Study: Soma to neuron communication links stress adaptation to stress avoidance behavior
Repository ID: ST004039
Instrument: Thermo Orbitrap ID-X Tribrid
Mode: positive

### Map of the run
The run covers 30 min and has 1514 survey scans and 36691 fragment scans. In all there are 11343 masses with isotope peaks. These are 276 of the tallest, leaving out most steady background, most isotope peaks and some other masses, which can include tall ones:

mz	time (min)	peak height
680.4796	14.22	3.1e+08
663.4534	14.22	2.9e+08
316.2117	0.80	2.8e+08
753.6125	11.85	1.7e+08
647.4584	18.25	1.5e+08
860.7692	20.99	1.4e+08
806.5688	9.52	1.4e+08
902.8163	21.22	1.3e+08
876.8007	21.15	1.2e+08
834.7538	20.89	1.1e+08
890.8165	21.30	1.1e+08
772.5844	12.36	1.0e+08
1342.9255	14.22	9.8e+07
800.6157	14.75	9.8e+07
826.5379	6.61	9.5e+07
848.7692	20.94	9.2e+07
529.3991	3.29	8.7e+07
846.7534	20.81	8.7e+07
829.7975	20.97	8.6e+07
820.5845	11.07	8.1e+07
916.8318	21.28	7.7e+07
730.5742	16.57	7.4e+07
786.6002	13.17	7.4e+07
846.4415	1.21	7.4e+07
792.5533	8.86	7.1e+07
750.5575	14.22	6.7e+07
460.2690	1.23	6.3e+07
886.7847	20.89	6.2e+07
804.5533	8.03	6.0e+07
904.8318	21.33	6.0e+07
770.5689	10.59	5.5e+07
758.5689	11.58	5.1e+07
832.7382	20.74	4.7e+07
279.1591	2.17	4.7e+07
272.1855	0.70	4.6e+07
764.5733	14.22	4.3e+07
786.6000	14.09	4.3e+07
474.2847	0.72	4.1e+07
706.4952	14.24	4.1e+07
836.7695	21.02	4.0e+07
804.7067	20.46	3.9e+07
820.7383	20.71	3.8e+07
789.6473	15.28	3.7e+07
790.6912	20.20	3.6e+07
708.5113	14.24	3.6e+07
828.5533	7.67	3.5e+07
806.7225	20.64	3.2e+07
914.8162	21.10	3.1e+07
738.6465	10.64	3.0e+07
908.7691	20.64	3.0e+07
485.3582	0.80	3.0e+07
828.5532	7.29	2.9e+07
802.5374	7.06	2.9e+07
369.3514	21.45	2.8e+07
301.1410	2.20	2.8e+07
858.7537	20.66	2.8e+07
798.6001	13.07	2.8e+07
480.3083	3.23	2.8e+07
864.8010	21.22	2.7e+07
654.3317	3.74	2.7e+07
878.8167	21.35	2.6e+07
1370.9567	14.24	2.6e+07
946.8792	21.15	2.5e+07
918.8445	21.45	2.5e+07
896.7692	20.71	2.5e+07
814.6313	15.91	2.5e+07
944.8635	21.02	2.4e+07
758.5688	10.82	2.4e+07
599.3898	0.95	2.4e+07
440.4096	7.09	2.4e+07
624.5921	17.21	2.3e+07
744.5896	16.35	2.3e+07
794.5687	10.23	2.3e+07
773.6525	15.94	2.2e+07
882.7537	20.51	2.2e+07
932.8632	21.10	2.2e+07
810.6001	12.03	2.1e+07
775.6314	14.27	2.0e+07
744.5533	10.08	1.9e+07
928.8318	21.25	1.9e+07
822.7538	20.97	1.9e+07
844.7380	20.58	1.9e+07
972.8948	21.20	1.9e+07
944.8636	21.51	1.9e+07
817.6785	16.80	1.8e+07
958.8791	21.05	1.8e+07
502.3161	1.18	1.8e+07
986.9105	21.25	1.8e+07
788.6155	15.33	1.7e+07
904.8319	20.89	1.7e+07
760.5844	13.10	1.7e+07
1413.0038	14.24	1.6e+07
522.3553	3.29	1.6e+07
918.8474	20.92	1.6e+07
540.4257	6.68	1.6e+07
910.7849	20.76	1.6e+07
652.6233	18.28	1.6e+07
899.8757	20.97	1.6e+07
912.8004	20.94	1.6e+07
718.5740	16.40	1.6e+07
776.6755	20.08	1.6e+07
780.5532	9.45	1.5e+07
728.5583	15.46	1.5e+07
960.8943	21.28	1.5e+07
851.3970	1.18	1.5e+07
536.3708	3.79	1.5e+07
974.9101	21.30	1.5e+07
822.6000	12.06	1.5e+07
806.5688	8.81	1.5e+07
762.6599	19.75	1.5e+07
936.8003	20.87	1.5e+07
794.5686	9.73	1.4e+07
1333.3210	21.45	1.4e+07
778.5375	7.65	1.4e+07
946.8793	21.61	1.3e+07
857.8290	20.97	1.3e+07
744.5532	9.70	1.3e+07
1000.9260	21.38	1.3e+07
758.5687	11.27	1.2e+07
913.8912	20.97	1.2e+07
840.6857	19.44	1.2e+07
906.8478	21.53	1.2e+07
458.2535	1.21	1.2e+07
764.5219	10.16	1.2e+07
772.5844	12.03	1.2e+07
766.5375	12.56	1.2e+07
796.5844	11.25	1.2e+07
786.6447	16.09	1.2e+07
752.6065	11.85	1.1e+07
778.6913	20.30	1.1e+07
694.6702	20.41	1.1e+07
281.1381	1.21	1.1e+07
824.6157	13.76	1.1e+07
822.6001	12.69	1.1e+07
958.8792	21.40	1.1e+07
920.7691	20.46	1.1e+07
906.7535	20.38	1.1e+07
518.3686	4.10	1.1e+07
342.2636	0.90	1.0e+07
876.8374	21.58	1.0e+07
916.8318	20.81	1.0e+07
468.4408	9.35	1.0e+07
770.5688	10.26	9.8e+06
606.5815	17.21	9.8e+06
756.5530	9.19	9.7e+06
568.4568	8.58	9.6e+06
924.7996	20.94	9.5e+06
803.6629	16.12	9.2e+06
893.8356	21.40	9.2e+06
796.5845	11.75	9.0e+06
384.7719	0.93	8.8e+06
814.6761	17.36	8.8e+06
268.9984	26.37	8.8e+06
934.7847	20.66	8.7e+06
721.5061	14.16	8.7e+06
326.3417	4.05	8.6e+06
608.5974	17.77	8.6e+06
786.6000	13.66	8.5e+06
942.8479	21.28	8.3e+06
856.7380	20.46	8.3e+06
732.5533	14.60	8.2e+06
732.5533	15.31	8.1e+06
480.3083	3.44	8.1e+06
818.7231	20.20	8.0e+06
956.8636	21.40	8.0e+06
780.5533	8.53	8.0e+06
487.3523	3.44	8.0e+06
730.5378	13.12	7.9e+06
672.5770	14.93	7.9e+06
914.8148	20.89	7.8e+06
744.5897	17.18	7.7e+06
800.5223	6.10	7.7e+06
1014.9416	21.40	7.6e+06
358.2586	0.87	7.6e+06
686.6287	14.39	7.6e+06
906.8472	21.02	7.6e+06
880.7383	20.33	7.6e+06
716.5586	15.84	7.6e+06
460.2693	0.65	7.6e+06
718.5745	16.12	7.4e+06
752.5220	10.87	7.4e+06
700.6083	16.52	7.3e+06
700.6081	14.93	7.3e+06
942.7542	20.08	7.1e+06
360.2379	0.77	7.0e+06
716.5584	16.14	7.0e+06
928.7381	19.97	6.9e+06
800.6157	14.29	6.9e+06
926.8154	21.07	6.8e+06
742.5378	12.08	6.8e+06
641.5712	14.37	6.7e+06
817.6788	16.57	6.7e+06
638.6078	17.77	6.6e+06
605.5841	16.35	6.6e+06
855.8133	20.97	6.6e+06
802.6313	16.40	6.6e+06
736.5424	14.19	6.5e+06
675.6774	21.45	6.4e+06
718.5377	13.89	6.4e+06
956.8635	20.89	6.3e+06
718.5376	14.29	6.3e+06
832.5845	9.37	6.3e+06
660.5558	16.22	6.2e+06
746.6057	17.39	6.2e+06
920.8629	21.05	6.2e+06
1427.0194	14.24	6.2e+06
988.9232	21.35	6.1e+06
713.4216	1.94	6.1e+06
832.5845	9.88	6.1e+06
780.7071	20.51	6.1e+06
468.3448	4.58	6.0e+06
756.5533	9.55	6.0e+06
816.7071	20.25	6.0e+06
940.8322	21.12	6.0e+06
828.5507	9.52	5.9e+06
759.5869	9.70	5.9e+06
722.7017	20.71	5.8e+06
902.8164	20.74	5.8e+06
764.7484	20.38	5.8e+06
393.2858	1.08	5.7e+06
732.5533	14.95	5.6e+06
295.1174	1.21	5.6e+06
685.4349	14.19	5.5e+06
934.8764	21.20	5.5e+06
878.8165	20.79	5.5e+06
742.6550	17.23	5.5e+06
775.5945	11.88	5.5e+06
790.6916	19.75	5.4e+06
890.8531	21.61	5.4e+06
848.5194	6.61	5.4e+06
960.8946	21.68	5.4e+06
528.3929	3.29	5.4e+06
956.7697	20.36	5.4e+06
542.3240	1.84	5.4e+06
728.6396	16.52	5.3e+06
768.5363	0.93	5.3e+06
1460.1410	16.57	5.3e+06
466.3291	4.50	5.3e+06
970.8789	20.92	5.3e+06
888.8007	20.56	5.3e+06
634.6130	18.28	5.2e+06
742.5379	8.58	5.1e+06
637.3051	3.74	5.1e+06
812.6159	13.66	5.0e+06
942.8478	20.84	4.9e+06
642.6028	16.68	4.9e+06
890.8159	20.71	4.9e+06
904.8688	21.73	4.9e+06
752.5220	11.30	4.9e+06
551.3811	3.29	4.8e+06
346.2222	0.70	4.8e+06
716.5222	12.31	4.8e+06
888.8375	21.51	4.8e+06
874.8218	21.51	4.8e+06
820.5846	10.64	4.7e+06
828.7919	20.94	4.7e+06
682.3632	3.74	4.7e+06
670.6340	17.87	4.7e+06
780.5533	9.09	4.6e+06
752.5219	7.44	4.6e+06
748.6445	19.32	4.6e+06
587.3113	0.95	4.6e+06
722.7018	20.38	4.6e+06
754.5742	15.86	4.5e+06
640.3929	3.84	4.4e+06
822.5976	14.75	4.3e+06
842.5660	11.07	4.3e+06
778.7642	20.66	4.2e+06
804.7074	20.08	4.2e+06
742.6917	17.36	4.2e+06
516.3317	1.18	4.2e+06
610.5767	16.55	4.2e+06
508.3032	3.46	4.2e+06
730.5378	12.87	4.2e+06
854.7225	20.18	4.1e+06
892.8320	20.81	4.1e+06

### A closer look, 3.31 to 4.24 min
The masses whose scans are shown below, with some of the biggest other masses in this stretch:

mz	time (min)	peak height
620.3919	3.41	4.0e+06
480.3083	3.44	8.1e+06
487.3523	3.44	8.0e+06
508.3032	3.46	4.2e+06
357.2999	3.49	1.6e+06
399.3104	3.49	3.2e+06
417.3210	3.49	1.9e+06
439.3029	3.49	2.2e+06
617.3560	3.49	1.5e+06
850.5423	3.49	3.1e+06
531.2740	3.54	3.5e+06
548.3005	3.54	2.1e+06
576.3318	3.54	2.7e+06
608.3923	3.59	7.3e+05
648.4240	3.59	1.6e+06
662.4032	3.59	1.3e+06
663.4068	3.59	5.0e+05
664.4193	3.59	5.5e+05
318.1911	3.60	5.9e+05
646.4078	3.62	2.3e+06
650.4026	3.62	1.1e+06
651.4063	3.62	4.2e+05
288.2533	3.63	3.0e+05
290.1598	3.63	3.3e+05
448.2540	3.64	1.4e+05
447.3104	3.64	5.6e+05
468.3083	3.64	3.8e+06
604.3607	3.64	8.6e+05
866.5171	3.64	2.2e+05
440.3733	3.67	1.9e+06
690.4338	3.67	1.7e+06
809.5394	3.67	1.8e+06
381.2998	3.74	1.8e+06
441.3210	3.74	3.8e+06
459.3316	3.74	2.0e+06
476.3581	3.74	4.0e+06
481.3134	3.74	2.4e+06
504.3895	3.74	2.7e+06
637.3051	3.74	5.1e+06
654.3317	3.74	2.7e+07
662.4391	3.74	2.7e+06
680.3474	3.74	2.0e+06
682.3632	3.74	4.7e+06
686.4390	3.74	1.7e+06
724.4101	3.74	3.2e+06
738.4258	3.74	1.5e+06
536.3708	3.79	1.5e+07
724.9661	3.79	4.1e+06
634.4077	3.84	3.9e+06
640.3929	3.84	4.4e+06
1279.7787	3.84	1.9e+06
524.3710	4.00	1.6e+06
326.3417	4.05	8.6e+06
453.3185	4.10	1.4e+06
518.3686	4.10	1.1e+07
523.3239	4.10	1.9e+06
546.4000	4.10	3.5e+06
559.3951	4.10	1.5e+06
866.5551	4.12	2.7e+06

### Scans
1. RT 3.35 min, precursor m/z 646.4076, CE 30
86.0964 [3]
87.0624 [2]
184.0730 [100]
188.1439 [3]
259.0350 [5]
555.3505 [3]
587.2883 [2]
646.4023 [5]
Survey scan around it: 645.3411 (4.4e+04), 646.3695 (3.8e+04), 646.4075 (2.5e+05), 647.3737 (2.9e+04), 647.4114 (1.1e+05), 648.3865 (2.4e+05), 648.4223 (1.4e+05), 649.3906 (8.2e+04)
Ion formula probably C33H61NO9P+.
Annotated peaks:
m/z 646.4023 C33H61NO9P+ precursor
m/z 184.0730 C5H15NO4P+

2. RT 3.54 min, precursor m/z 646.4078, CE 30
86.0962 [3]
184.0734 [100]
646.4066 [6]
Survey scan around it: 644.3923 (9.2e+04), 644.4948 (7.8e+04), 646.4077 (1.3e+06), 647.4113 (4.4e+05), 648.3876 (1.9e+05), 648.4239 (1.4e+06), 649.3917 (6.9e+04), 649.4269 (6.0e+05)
Ion formula probably C33H61NO9P+.
Annotated peaks:
m/z 646.4066 C33H61NO9P+ precursor
m/z 184.0734 C5H15NO4P+

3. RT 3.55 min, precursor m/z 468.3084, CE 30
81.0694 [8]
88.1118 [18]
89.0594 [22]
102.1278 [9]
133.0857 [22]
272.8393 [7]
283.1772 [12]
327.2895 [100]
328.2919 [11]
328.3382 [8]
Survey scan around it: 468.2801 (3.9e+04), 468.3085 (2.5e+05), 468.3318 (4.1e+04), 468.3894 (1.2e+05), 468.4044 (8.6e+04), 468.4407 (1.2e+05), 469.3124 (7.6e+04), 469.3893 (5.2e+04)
Composition C22H47NO7P+; not identified further. Estimated probability 0.99. Likely class: Glycerophospholipids.
Annotated peaks:
m/z 327.2895 C20H39O3+
m/z 133.0857 C6H13O3+
m/z 102.1278 C6H16N+
m/z 89.0594 C4H9O2+
m/z 88.1118 C5H14N+
m/z 81.0694 C6H9+

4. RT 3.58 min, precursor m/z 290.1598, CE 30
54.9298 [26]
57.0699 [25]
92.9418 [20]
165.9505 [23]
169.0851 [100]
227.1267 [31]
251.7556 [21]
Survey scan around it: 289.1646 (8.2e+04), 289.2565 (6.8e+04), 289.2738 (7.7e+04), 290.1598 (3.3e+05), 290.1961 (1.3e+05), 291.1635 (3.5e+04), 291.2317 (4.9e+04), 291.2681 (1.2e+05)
C13H24NO6+; most likely C13H20O6 as [M+NH4]+. No structure assigned. This scan alone may not settle the call. Estimated probability 0.79.
Annotated peaks:
m/z 227.1267 C12H19O4+ (loss of CH5NO2)
m/z 169.0851 C9H13O3+
m/z 57.0699 C4H9+

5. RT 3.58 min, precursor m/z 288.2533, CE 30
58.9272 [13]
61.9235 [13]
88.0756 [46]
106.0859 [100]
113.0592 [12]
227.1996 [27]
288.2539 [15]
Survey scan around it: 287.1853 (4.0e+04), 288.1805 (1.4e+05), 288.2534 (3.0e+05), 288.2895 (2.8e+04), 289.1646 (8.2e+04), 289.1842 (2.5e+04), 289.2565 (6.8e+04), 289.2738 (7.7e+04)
[M+H]+ of C16H33NO3: Lauryl diethanolamide, CCCCCCCCCCCC(=O)N(CCO)CCO, or an isomer much like it. Estimated probability 0.97. Likely class: Fatty Acyls.
Candidates for C16H33NO3 [M+H]+, with the chance of each:
Lauryl diethanolamide, CCCCCCCCCCCC(=O)N(CCO)CCO 16%
none of these 84%
Annotated peaks:
m/z 288.2539 C16H34NO3+ precursor
m/z 227.1996 C14H27O2+ (loss of C2H7NO)
m/z 113.0592 C6H9O2+
m/z 106.0859 C4H12NO2+
m/z 88.0756 C4H10NO+

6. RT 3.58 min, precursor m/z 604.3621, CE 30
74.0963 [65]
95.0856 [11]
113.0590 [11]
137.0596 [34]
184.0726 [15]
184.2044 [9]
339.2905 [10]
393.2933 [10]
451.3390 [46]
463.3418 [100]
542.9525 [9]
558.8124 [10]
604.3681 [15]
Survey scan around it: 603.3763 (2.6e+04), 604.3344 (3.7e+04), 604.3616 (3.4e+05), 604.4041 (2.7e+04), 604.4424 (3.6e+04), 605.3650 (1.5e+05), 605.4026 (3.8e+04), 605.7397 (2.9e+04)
Ion formula probably C30H55NO9P+. This spectrum alone may not be enough to confirm it. Estimated probability 0.57.
Annotated peaks:
m/z 463.3418 C28H47O5+
m/z 339.2905 C24H37N+•
m/z 184.0726 C5H15NO4P+
m/z 137.0596 C8H9O2+
m/z 113.0590 C6H9O2+
m/z 95.0856 C7H11+
m/z 74.0963 C4H12N+

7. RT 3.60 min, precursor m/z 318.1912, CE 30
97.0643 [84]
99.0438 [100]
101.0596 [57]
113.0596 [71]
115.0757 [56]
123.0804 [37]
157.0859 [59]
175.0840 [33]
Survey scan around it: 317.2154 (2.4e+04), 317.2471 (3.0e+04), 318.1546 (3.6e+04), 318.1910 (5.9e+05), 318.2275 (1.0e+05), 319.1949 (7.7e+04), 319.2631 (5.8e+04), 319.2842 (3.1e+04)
Composition C15H28NO6+; not identified further. Estimated probability 0.99.
Annotated peaks:
m/z 157.0859 C8H13O3+
m/z 123.0804 C8H11O+
m/z 115.0757 C6H11O2+
m/z 113.0596 C6H9O2+
m/z 101.0596 C5H9O2+
m/z 99.0438 C5H7O2+
m/z 97.0643 C6H9O+

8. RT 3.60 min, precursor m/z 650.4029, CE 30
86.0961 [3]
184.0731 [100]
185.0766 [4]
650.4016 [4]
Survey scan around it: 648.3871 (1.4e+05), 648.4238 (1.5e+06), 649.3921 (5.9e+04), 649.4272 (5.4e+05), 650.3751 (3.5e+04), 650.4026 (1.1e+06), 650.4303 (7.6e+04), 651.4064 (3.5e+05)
Composition C32H61NO10P+; not identified further. Estimated probability 0.99. Likely class: Glycerophospholipids.
Annotated peaks:
m/z 650.4016 C32H61NO10P+ precursor
m/z 184.0731 C5H15NO4P+

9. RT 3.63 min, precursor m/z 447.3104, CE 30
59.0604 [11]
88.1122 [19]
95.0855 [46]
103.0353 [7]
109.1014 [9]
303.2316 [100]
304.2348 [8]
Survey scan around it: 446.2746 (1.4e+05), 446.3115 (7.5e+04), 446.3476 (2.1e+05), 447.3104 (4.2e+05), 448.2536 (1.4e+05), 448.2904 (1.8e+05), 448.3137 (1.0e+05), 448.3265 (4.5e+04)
Ion formula probably C27H43O5+. Estimated probability 0.85.
Candidates for C27H42O5 [M+H]+, with the chance of each:
CC(C)=CCCC(C)C1CCC(C)c2c1cc(C)c(OC1OC(C)C(O)C(O)C1C)c2O 8%
CC(C)CCCC(C)C1CCC2C(=CC(=O)OC3(C)CCC(O)CC3=O)C(=O)CCC21C 4%
none of these 88%
Annotated peaks:
m/z 303.2316 C20H31O2+
m/z 109.1014 C8H13+
m/z 95.0855 C7H11+

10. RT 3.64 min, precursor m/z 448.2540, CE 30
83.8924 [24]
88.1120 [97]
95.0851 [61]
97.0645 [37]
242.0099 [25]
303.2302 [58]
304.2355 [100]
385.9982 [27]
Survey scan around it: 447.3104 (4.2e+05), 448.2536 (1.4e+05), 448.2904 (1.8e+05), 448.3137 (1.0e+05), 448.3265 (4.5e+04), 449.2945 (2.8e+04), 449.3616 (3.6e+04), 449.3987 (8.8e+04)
By mass alone: 97.0645 C6H9O+, 95.0851 C7H11+, 88.1120 C5H14N+. The spectrum may be mixed.

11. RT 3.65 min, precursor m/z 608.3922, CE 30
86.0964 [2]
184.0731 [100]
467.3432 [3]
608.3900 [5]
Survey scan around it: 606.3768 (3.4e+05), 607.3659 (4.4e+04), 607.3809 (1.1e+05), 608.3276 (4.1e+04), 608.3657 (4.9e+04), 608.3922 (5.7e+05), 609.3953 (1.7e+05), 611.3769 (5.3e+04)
Tentatively the lipid PC 22:1;O (C30H58NO9P, [M+H]+). Estimated probability 0.76.
Annotated peaks:
m/z 608.3900 C30H59NO9P+ precursor
m/z 184.0731 C5H15NO4P+

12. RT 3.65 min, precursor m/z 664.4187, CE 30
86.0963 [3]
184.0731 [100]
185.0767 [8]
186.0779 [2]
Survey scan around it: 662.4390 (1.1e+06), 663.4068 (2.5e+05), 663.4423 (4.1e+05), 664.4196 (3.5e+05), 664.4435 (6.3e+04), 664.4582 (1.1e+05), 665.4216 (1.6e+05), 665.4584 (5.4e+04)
Ion formula probably C33H63NO10P+. This ion alone may not settle the call. Estimated probability 0.65.
Annotated peaks:
m/z 184.0731 C5H15NO4P+

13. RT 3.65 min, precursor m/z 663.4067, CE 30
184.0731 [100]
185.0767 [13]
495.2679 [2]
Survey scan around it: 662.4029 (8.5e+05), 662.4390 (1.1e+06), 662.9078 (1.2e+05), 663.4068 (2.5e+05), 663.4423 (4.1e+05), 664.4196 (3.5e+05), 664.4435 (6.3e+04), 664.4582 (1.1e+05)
Probably PS 27:2, C33H60NO10P, as [M+H]+. The selected precursor is its M+1 isotope peak. Estimated probability 0.82. The spectrum may be mixed.

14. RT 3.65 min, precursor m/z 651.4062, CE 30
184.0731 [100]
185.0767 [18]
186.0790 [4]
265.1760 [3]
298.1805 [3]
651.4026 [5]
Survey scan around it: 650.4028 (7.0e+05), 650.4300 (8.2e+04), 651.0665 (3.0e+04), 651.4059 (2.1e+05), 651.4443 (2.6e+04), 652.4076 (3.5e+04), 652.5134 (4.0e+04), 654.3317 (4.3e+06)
Probably PC 24:2;O2, C32H61NO10P, as [M]+. The selected precursor is its M+1 isotope peak. Estimated probability 0.89.

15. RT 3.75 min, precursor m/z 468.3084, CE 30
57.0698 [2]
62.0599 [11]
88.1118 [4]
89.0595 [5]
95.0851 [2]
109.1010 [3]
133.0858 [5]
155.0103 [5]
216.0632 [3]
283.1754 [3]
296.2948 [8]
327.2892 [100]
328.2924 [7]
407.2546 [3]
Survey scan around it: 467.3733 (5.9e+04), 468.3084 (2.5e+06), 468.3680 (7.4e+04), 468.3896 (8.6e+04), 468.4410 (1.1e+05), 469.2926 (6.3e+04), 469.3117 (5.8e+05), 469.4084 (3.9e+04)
lysophosphatidylethanolamine; LPE 17:0; C22H46NO7P; [M+H]+. The spectrum gives chain length, not branching or attachment site.
Annotated peaks:
m/z 327.2892 C20H39O3+
m/z 296.2948 C19H38NO+
m/z 155.0103 C3H8O5P+
m/z 133.0858 C6H13O3+
m/z 89.0595 C4H9O2+
m/z 88.1118 C5H14N+
m/z 62.0599 C2H8NO+

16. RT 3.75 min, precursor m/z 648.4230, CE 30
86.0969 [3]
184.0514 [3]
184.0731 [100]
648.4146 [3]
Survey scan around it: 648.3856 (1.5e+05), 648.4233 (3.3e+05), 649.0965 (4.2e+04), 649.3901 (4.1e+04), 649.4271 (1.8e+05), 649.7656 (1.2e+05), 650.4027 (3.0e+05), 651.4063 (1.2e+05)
Ion formula probably C33H63NO9P+. Estimated probability 0.74. Likely class: Glycerophospholipids. This scan alone may not settle the call.
Annotated peaks:
m/z 184.0731 C5H15NO4P+

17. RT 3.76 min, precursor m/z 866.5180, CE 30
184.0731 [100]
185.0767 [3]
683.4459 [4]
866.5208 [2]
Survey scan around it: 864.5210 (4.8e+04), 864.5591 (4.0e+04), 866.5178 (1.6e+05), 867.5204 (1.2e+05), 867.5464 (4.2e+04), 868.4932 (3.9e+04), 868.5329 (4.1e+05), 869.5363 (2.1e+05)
Ion formula probably C46H77NO12P+. Estimated probability 0.62.
Candidates for C46H76NO12P [M+H]+, with the chance of each:
CCC=CCC(O)C=CC=CC=CC=CC(O)C(O)CCCC(=O)OCC(COP(=O)([O-])OCC[N+](C)(C)C)OC(=O)CCCCCCCCc1oc(CCC)c(C)c1C 22%
CCC=CCC(O)C=CC=CC=CC=CC(O)C(O)CCCC(=O)OC(COC(=O)CCCCCCCCc1oc(CCC)c(C)c1C)COP(=O)([O-])OCC[N+](C)(C)C 20%
none of these 58%
Annotated peaks:
m/z 866.5208 C46H77NO12P+ precursor
m/z 184.0731 C5H15NO4P+

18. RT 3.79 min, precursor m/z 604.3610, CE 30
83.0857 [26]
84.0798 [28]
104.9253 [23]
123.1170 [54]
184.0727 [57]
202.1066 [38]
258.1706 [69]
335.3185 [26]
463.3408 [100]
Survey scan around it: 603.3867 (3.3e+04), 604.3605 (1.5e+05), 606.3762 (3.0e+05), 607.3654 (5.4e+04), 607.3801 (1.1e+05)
Ion formula probably C30H55NO9P+. This spectrum alone may not be enough to confirm it. Estimated probability 0.79.
Annotated peaks:
m/z 463.3408 C28H47O5+
m/z 202.1066 C9H16NO4+
m/z 184.0727 C5H15NO4P+
m/z 123.1170 C9H15+
m/z 84.0798 C5H10N+
m/z 83.0857 C6H11+

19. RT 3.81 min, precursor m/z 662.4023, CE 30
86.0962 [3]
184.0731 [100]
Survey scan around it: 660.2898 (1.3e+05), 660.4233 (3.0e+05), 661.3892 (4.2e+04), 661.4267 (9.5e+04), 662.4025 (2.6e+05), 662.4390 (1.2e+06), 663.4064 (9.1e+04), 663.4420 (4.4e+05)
C33H61NO10P+; most likely C33H60NO10P as [M+H]+. No structure assigned. Estimated probability 0.90. Likely class: Glycerophospholipids. The spectrum may be mixed.
Annotated peaks:
m/z 184.0731 C5H15NO4P+

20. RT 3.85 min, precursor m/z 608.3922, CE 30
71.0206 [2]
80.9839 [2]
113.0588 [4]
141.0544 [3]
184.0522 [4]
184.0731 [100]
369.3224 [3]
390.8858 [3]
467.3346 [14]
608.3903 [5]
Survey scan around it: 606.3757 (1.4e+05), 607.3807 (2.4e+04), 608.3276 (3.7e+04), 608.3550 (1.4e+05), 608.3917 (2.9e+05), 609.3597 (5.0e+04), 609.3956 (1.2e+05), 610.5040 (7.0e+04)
Composition C30H59NO9P+; not identified further. Estimated probability 0.96. Likely class: Glycerophospholipids.
Annotated peaks:
m/z 608.3903 C30H59NO9P+ precursor
m/z 467.3346 C27H47O6+
m/z 184.0731 C5H15NO4P+

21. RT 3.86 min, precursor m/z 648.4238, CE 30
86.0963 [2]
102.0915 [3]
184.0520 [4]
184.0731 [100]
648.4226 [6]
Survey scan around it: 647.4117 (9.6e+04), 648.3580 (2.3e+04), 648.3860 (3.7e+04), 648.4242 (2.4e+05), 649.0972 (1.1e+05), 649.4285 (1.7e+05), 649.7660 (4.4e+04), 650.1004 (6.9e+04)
Tentatively the lipid PS 27:0 (C33H64NO10P, [M+H-H2O]+). Estimated probability 0.64.
Annotated peaks:
m/z 648.4226 C33H63NO9P+ precursor
m/z 184.0731 C5H15NO4P+

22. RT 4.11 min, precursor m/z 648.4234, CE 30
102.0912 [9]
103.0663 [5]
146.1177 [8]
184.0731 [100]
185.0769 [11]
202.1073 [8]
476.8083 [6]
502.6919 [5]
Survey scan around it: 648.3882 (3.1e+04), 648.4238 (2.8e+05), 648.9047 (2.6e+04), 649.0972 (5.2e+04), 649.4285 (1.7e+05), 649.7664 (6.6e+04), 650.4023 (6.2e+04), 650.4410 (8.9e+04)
Ion formula probably C33H63NO9P+. Estimated probability 0.65.
Annotated peaks:
m/z 202.1073 C9H16NO4+
m/z 184.0731 C5H15NO4P+
m/z 146.1177 C7H16NO2+
m/z 102.0912 C5H12NO+

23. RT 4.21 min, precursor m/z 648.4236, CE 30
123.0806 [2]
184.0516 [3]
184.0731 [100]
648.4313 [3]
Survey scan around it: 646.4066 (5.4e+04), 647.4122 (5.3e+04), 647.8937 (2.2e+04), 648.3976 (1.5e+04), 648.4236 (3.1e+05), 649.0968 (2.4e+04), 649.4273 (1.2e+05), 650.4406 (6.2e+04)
Ion formula probably C33H63NO9P+. Estimated probability 0.54.
Annotated peaks:
m/z 184.0731 C5H15NO4P+

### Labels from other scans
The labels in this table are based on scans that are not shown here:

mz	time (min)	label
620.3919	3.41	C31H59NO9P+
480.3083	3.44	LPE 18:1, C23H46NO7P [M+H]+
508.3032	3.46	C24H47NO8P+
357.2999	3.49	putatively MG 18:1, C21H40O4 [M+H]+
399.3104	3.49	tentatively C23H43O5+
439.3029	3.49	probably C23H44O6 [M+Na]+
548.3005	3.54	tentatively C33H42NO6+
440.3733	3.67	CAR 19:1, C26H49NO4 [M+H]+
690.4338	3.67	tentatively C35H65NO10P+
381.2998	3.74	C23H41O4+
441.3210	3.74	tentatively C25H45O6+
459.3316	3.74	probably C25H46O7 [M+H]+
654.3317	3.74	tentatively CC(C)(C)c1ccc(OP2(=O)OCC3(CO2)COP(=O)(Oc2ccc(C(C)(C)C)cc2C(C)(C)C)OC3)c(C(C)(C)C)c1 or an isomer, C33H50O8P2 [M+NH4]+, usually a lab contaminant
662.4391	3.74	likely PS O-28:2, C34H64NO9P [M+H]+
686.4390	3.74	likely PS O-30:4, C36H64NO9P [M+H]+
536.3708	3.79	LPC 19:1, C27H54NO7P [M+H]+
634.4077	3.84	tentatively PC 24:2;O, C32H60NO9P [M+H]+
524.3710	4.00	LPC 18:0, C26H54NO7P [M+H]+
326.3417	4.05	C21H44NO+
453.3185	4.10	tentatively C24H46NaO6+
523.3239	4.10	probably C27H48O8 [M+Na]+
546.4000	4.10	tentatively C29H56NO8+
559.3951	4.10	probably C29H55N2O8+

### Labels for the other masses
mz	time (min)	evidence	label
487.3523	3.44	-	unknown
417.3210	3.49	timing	probably [M+H]+ of the molecule that gives 439.3029 (C23H44O6)
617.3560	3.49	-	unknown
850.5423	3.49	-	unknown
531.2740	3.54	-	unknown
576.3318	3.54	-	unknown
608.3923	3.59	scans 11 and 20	tentatively PC 22:1;O, C30H58NO9P [M+H]+
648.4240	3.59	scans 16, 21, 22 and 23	tentatively PS 27:0, C33H64NO10P [M+H-H2O]+
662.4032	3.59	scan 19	probably C33H60NO10P [M+H]+ (the spectrum may be mixed)
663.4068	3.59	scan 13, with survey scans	probably an isotope peak of 662.4032
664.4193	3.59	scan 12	tentatively C33H63NO10P+
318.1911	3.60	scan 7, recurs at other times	C15H28NO6+ (perhaps background, or a peak's tail)
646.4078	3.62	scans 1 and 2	tentatively C33H61NO9P+
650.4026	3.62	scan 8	C32H61NO10P+
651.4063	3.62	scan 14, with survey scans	probably an isotope peak of 650.4026
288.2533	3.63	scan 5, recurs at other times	Lauryl diethanolamide or an isomer, C16H33NO3 [M+H]+, usually a lab contaminant (perhaps background, or a peak's tail)
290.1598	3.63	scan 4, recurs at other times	probably C13H20O6 [M+NH4]+ (perhaps background, or a peak's tail)
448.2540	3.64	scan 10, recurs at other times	unknown (perhaps background, or a peak's tail)
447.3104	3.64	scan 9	tentatively C27H43O5+
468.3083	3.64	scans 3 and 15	LPE 17:0, C22H46NO7P [M+H]+
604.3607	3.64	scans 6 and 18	tentatively C30H55NO9P+
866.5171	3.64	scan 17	tentatively C46H77NO12P+
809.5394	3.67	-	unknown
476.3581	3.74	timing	probably [M+NH4]+ of the molecule that gives 459.3316 (C25H46O7)
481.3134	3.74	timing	probably [M+Na]+ of the molecule that gives 459.3316 (C25H46O7)
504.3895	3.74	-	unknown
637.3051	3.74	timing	probably [M+H]+ of the molecule that gives 654.3317 (C33H50O8P2), usually a lab contaminant
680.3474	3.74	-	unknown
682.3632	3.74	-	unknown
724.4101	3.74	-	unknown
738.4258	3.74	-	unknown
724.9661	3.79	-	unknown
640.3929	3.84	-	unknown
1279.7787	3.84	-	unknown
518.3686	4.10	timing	probably [M+NH4]+ of the molecule that gives 523.3239 (C27H48O8)
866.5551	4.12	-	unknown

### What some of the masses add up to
- At 3.49 min, 2 masses probably come from one molecule, C23H44O6: 439.3029 [M+Na]+ and 417.3210 [M+H]+.
- At 3.74 min, 2 masses probably come from one molecule, tentatively CC(C)(C)c1ccc(OP2(=O)OCC3(CO2)COP(=O)(Oc2ccc(C(C)(C)C)cc2C(C)(C)C)OC3)c(C(C)(C)C)c1 or an isomer (C33H50O8P2), usually a lab contaminant: 654.3317 [M+NH4]+ and 637.3051 [M+H]+.
- At 3.74 min, 3 masses probably come from one molecule, C25H46O7: 459.3316 [M+H]+, 481.3134 [M+Na]+ and 476.3581 [M+NH4]+.
- At 4.10 min, 2 masses probably come from one molecule, C27H48O8: 523.3239 [M+Na]+ and 518.3686 [M+NH4]+.